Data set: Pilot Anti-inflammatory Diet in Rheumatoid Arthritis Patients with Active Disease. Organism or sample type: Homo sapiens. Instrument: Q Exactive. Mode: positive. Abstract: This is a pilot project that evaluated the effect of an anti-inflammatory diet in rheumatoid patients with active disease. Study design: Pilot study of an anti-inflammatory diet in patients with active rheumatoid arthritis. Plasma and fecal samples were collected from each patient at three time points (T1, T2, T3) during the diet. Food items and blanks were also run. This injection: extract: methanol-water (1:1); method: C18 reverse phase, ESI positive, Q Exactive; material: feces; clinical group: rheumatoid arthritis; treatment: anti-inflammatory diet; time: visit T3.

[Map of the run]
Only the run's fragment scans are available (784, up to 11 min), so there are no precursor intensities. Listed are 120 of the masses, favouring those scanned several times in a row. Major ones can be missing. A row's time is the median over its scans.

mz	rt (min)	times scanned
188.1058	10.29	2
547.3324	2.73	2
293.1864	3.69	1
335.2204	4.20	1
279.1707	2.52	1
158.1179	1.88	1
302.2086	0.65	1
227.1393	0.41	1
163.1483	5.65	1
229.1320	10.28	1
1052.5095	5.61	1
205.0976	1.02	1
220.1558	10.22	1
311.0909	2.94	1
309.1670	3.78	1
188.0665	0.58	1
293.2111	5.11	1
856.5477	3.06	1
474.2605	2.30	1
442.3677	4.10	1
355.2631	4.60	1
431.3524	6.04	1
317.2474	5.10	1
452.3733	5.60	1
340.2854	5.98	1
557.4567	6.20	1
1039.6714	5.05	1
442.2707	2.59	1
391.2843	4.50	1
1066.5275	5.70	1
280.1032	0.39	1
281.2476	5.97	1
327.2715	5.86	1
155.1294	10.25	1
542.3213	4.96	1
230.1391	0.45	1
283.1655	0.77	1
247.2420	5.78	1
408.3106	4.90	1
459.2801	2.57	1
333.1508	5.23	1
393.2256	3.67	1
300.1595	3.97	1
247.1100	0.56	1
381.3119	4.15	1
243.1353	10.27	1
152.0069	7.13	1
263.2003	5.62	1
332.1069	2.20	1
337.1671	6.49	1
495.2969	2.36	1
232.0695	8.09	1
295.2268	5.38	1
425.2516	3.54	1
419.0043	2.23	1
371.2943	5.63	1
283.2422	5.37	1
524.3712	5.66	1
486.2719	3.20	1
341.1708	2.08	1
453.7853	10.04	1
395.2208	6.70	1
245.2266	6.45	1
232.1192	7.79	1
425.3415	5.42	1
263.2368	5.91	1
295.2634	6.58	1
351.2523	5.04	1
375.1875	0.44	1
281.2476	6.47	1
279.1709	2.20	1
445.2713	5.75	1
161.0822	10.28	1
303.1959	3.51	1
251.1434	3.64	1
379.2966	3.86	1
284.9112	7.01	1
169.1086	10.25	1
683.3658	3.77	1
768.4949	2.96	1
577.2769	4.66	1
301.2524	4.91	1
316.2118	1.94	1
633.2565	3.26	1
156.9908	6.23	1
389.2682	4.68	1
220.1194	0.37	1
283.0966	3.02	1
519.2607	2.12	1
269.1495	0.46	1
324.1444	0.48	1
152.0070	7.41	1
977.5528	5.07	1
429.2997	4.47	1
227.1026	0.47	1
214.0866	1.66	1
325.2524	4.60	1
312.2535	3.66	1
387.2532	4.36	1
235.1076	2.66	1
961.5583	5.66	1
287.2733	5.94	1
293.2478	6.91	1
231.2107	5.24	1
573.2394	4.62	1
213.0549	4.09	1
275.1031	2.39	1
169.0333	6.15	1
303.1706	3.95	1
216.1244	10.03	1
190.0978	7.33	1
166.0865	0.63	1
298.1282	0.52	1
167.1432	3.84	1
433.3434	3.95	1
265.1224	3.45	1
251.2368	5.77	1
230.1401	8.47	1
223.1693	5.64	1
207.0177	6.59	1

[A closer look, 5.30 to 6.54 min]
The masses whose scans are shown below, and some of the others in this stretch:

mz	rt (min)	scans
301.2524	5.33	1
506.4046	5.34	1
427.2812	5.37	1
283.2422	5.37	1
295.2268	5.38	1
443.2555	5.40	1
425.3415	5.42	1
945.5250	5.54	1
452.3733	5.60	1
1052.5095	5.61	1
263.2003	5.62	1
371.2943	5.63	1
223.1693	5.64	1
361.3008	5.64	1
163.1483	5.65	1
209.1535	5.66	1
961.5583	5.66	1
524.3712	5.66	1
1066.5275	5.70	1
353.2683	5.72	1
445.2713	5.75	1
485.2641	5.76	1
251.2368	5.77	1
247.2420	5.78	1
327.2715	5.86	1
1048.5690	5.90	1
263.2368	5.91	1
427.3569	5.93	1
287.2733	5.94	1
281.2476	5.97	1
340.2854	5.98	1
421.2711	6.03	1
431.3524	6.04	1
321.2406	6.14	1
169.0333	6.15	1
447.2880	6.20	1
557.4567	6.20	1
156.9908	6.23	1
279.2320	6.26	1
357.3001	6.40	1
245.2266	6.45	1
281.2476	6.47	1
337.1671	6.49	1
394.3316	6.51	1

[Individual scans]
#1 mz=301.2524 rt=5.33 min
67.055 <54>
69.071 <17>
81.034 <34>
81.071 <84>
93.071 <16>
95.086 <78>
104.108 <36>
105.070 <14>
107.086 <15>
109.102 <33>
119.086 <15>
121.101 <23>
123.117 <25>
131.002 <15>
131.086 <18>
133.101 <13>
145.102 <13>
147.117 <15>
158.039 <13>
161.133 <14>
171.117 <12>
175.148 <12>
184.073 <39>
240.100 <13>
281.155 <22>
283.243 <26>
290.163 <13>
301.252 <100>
Neutral losses: H2O to 283.243. Small ions: 171.117 C13H15+, 161.133 C12H17+, 147.117 C11H15+, 145.102 C11H13+, 133.101 C10H13+, 131.086 C10H11+, 123.117 C9H15+, 121.101 C9H13+, 119.086 C9H11+, 109.102 C8H13+, 107.086 C8H11+, 105.070 C8H9+, 95.086 C7H11+, 93.071 C7H9+, 81.071 C6H9+, 81.034 C5H5O+, 69.071 C5H9+, 67.055 C5H7+.

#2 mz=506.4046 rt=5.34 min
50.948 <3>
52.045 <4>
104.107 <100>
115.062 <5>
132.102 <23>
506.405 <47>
Small ions: 132.102 C6H14NO2+, 104.107 C5H14NO+. Formula candidates: C27H56NO7+, score 0.50.

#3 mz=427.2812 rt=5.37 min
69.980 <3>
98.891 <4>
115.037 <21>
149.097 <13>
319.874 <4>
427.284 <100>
Likely methyl (3alpha)-3-hydroxy-12-oxocholan-24-oate, COC(=O)CCC(C)C1CCC2C3CCC4CC(O)CCC4(C)C3CC(=O)C12C or a close isomer (C25H40O4, [M+Na]+). Estimated probability 0.84. Class: Steroids and steroid derivatives. Another ion of the same compound would help confirm this.
Peak formulas, by exact mass: 115.037 = C3H8NaO3+ | 149.097 = C10H13O+ | 427.284 = precursor

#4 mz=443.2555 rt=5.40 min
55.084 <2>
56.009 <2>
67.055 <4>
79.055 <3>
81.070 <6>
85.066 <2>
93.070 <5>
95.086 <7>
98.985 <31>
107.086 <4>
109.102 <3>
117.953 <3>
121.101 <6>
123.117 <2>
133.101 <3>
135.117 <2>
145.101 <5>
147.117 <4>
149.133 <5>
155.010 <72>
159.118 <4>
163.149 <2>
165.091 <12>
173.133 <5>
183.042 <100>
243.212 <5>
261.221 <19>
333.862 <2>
Appears at about the same time as scan 3, and the two masses fit one molecule, C25H40O4, as [M+Na]+ there and [M+K]+ here. Going by this scan only: Formula candidates: C23H40O6P+, score 0.66. If right, neutral C23H39O6P, [M+H]+. If C23H40O6P+: fragment formulas: 261.221 C18H29O+, 243.212 C18H27+, 183.042 C5H12O5P+, 173.133 C13H17+, 165.091 C10H13O2+, 159.118 C12H15+, 155.010 C3H8O5P+, 149.133 C11H17+, 147.117 C11H15+, 145.101 C11H13+, 121.101 C9H13+, 98.985 H4O4P+, 95.086 C7H11+, 93.070 C7H9+, 81.070 C6H9+.

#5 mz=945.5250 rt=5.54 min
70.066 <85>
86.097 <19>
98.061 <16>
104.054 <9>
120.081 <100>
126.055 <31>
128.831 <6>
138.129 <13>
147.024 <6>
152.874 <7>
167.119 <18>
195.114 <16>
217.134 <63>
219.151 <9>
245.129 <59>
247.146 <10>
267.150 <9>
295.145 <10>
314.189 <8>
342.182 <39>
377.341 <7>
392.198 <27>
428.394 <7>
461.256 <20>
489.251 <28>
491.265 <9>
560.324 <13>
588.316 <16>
Small ions: 167.119 C9H15N2O+, 138.129 C9H16N+, 120.081 C8H10N+, 98.061 C5H8NO+, 86.097 C5H12N+, 70.066 C4H8N+.

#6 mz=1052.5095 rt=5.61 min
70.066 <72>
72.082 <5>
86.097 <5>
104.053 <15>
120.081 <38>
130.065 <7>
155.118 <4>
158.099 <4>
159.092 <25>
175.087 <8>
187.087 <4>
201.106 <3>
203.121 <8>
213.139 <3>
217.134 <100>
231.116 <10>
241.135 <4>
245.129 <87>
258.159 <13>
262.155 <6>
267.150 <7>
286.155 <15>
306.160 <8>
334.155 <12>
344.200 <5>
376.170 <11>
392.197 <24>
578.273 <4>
Ion C55H74N9O8S2+, likely [M+H]+ of C55H73N9O8S2; structure open. Estimated probability 0.86. Class: Carboxylic acids and derivatives.
Chance of each structure for C55H73N9O8S2 [M+H]+: CCC(C)C1NC(=O)C(CCSC)NC(=O)C(C(C)C)NC(=O)C(Cc2c[nH]c3ccccc23)NC(=O)C(Cc2ccccc2)NC(=O)C(Cc2ccccc2)NC(=O)C2CCCN2C(=O)C(CCSC)NC1=O (in silico): 13% | CSCCC1N=C(O)C(CC(C)C)N=C(O)C(CCSC)N=C(O)C(C(C)C)N=C(O)C(Cc2c[nH]c3ccccc23)N=C(O)C(Cc2ccccc2)N=C(O)C(Cc2ccccc2)N=C(O)C2CCCN2C1=O: 4% | something else: 83%
Peak formulas, by exact mass: 70.066 = C4H8N+ | 72.082 = C4H10N+ | 86.097 = C5H12N+ | 104.053 = C4H10NS+ | 120.081 = C8H10N+ | 130.065 = C9H8N+ | 159.092 = C10H11N2+ | 175.087 = C10H11N2O+ | 203.121 = C9H19N2OS+ | 217.134 = C13H17N2O+ | 258.159 = C13H18N6+•

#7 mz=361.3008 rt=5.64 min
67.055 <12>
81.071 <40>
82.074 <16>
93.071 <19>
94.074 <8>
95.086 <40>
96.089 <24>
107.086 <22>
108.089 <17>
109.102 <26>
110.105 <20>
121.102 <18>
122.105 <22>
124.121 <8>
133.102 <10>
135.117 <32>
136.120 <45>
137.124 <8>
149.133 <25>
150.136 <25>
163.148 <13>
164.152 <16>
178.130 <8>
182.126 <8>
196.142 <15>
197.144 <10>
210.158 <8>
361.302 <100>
Small ions: 149.133 C11H17+, 135.117 C10H15+, 133.102 C10H13+, 121.102 C9H13+, 109.102 C8H13+, 107.086 C8H11+, 95.086 C7H11+, 93.071 C7H9+, 81.071 C6H9+, 67.055 C5H7+.

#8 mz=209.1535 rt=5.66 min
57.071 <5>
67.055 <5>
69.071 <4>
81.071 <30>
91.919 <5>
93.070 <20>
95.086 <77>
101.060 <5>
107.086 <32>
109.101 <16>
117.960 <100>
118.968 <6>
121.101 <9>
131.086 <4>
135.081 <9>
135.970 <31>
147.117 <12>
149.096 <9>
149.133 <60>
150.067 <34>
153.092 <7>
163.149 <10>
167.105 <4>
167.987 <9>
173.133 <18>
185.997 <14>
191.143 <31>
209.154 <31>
Composition C13H21O2+; not identified further. Estimated probability 0.99.
Peak formulas, by exact mass: 57.071 = C4H9+ | 67.055 = C5H7+ | 69.071 = C5H9+ | 81.071 = C6H9+ | 93.070 = C7H9+ | 95.086 = C7H11+ | 101.060 = C5H9O2+ | 107.086 = C8H11+ | 109.101 = C8H13+ | 121.101 = C9H13+ (C4H8O2 lost) | 131.086 = C10H11+ | 135.081 = C9H11O+ (C4H10O lost) | 147.117 = C11H15+ (C2H6O2 lost) | 149.096 = C10H13O+ (C3H8O lost) | 149.133 = C11H17+ (C2H4O2 lost) | 153.092 = C9H13O2+ (C4H8 lost) | 163.149 = C12H19+ (CH2O2 lost) | 173.133 = C13H17+ (2 H2O lost) | 191.143 = C13H19O+ (H2O lost) | 209.154 = precursor

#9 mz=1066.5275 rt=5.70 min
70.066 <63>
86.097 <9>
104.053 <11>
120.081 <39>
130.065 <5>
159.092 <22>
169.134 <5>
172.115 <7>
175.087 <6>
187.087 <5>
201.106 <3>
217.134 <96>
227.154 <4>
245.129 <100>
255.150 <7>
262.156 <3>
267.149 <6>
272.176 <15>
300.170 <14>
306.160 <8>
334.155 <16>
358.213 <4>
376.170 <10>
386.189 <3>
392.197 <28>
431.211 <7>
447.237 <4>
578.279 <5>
Small ions: 169.134 C9H17N2O+, 159.092 C10H11N2+, 130.065 C9H8N+, 120.081 C8H10N+, 86.097 C5H12N+, 70.066 C4H8N+.

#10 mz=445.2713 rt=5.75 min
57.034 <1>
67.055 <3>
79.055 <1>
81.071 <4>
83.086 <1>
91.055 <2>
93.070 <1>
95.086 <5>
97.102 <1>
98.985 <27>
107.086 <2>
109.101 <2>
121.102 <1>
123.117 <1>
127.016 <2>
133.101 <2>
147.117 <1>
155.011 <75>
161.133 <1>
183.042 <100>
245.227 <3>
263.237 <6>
Formula candidates: C23H42O6P+, score 0.71. If right, neutral C23H41O6P, [M+H]+. If C23H42O6P+: assigned ions: 263.237 C18H31O+, 183.042 C5H12O5P+, 155.011 C3H8O5P+, 98.985 H4O4P+, 95.086 C7H11+, 81.071 C6H9+.

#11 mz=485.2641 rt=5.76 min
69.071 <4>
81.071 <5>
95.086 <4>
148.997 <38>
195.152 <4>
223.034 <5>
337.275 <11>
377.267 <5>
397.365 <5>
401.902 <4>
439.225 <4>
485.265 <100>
[M+Na]+ of C23H43O7P; a weak lead is CCCCCC=CCC=CCCCCCCCC(=O)OCC(O)COP(=O)(O)OCC or something close to it. Estimated probability 0.52. Class: Glycerophospholipids.
Chance of each structure for C23H43O7P [M+Na]+: CCCCCC=CCC=CCCCCCCCC(=O)OCC(O)COP(=O)(O)OCC: 36% | CCCCCC=CCC=CCCCCCCCC(=O)OCC(O)COP(=O)(OC)OC (in silico): 9% | something else: 55%
Peak formulas, by exact mass: 69.071 = C5H9+ | 81.071 = C6H9+ | 95.086 = C7H11+ | 148.997 = C2H7NaO4P+ | 337.275 = C21H37O3+ | 377.267 = C21H38NaO4+ | 439.225 = C21H37NaO6P+ (C2H6O lost) | 485.265 = precursor

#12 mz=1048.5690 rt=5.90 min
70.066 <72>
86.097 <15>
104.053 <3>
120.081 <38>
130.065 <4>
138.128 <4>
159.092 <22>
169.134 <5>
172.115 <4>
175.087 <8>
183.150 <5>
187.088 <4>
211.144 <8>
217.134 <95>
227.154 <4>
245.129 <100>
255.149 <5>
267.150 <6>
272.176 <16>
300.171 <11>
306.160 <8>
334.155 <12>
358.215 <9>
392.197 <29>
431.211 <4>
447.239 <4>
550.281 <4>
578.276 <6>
Small ions: 159.092 C10H11N2+, 120.081 C8H10N+, 86.097 C5H12N+, 70.066 C4H8N+.

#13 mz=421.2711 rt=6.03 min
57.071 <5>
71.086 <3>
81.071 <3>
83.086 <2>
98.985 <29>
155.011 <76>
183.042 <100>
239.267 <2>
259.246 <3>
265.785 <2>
Best ion formula, uncertain: C21H42O6P+. Estimated probability 0.58.
Peak formulas, by exact mass: 57.071 = C4H9+ | 98.985 = H4O4P+ | 155.011 = C3H8O5P+ | 183.042 = C5H12O5P+

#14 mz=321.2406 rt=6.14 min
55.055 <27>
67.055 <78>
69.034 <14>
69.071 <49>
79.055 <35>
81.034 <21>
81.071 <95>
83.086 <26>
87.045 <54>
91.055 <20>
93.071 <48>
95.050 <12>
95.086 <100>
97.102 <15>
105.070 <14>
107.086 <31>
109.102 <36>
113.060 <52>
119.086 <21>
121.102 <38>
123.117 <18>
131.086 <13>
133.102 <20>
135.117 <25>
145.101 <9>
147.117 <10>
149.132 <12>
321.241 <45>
Best ion formula, uncertain: C18H34NaO3+. Estimated probability 0.78.
Peak formulas, by exact mass: 55.055 = C4H7+ | 67.055 = C5H7+ | 69.034 = C4H5O+ | 69.071 = C5H9+ | 79.055 = C6H7+ | 81.034 = C5H5O+ | 81.071 = C6H9+ | 83.086 = C6H11+ | 87.045 = C4H7O2+ | 91.055 = C7H7+ | 93.071 = C7H9+ | 95.050 = C6H7O+ | 95.086 = C7H11+ | 97.102 = C7H13+ | 105.070 = C8H9+ | 107.086 = C8H11+ | 109.102 = C8H13+ | 113.060 = C6H9O2+ | 119.086 = C9H11+ | 121.102 = C9H13+ | 123.117 = C9H15+ | 131.086 = C10H11+ | 133.102 = C10H13+ | 135.117 = C10H15+ | 145.101 = C11H13+ | 147.117 = C11H15+ | 149.132 = C11H17+ | 321.241 = precursor

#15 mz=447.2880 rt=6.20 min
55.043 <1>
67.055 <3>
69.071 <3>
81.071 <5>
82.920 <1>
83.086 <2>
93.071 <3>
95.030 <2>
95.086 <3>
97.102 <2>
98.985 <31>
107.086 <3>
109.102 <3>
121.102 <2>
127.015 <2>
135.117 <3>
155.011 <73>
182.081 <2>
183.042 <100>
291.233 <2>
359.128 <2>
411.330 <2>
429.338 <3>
Best ion formula, uncertain: C28H40NaO3+. Another ion of the same compound would help confirm this. Estimated probability 0.67.
Peak formulas, by exact mass: 81.071 = C6H9+ | 183.042 = C10H8NaO2+

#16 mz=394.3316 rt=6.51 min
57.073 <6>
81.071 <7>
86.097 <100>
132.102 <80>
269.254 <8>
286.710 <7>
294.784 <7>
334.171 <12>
Tentatively the lipid FA 18:2 amide of leucine (C24H43NO3, [M+H]+). Estimated probability 0.51.
Peak formulas, by exact mass: 81.071 = C6H9+ | 86.097 = C5H12N+ | 132.102 = C6H14NO2+

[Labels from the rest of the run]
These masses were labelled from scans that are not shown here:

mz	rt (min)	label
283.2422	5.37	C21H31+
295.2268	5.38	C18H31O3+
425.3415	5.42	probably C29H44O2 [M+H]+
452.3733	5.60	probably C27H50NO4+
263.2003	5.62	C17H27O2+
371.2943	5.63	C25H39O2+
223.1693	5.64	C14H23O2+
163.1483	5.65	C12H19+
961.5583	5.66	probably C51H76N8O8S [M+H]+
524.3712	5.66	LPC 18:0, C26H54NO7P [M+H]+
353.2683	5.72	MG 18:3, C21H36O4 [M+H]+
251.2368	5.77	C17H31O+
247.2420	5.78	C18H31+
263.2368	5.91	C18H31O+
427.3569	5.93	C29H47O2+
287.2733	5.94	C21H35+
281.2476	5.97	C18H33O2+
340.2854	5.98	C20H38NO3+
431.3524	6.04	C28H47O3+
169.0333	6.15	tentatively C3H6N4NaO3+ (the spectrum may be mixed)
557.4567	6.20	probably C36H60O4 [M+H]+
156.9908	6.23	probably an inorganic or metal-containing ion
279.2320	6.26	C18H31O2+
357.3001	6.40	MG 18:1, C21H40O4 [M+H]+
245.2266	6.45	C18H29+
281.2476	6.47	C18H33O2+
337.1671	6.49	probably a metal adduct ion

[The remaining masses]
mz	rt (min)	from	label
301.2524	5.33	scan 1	no label
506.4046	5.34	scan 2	no label
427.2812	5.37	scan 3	likely methyl (3alpha)-3-hydroxy-12-oxocholan-24-oate or an isomer, C25H40O4 [M+Na]+
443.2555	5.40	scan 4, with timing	probably [M+K]+ of the molecule that gives 427.2812 (C25H40O4)
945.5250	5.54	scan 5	no label
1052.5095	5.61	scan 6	probably C55H73N9O8S2 [M+H]+
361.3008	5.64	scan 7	no label
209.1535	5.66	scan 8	C13H21O2+
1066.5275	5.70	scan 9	no label
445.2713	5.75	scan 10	no label
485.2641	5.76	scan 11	tentatively CCCCCC=CCC=CCCCCCCCC(=O)OCC(O)COP(=O)(O)OCC or an isomer, C23H43O7P [M+Na]+
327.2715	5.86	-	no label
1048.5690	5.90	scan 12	no label
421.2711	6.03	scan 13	tentatively C21H42O6P+
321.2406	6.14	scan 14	tentatively C18H34NaO3+
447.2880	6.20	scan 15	tentatively C28H40NaO3+
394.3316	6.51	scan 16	tentatively FA 18:2 amide of leucine, C24H43NO3 [M+H]+

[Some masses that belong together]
- At 5.37 min, 2 masses probably come from one molecule, likely methyl (3alpha)-3-hydroxy-12-oxocholan-24-oate or an isomer (C25H40O4): 427.2812 [M+Na]+ and 443.2555 [M+K]+.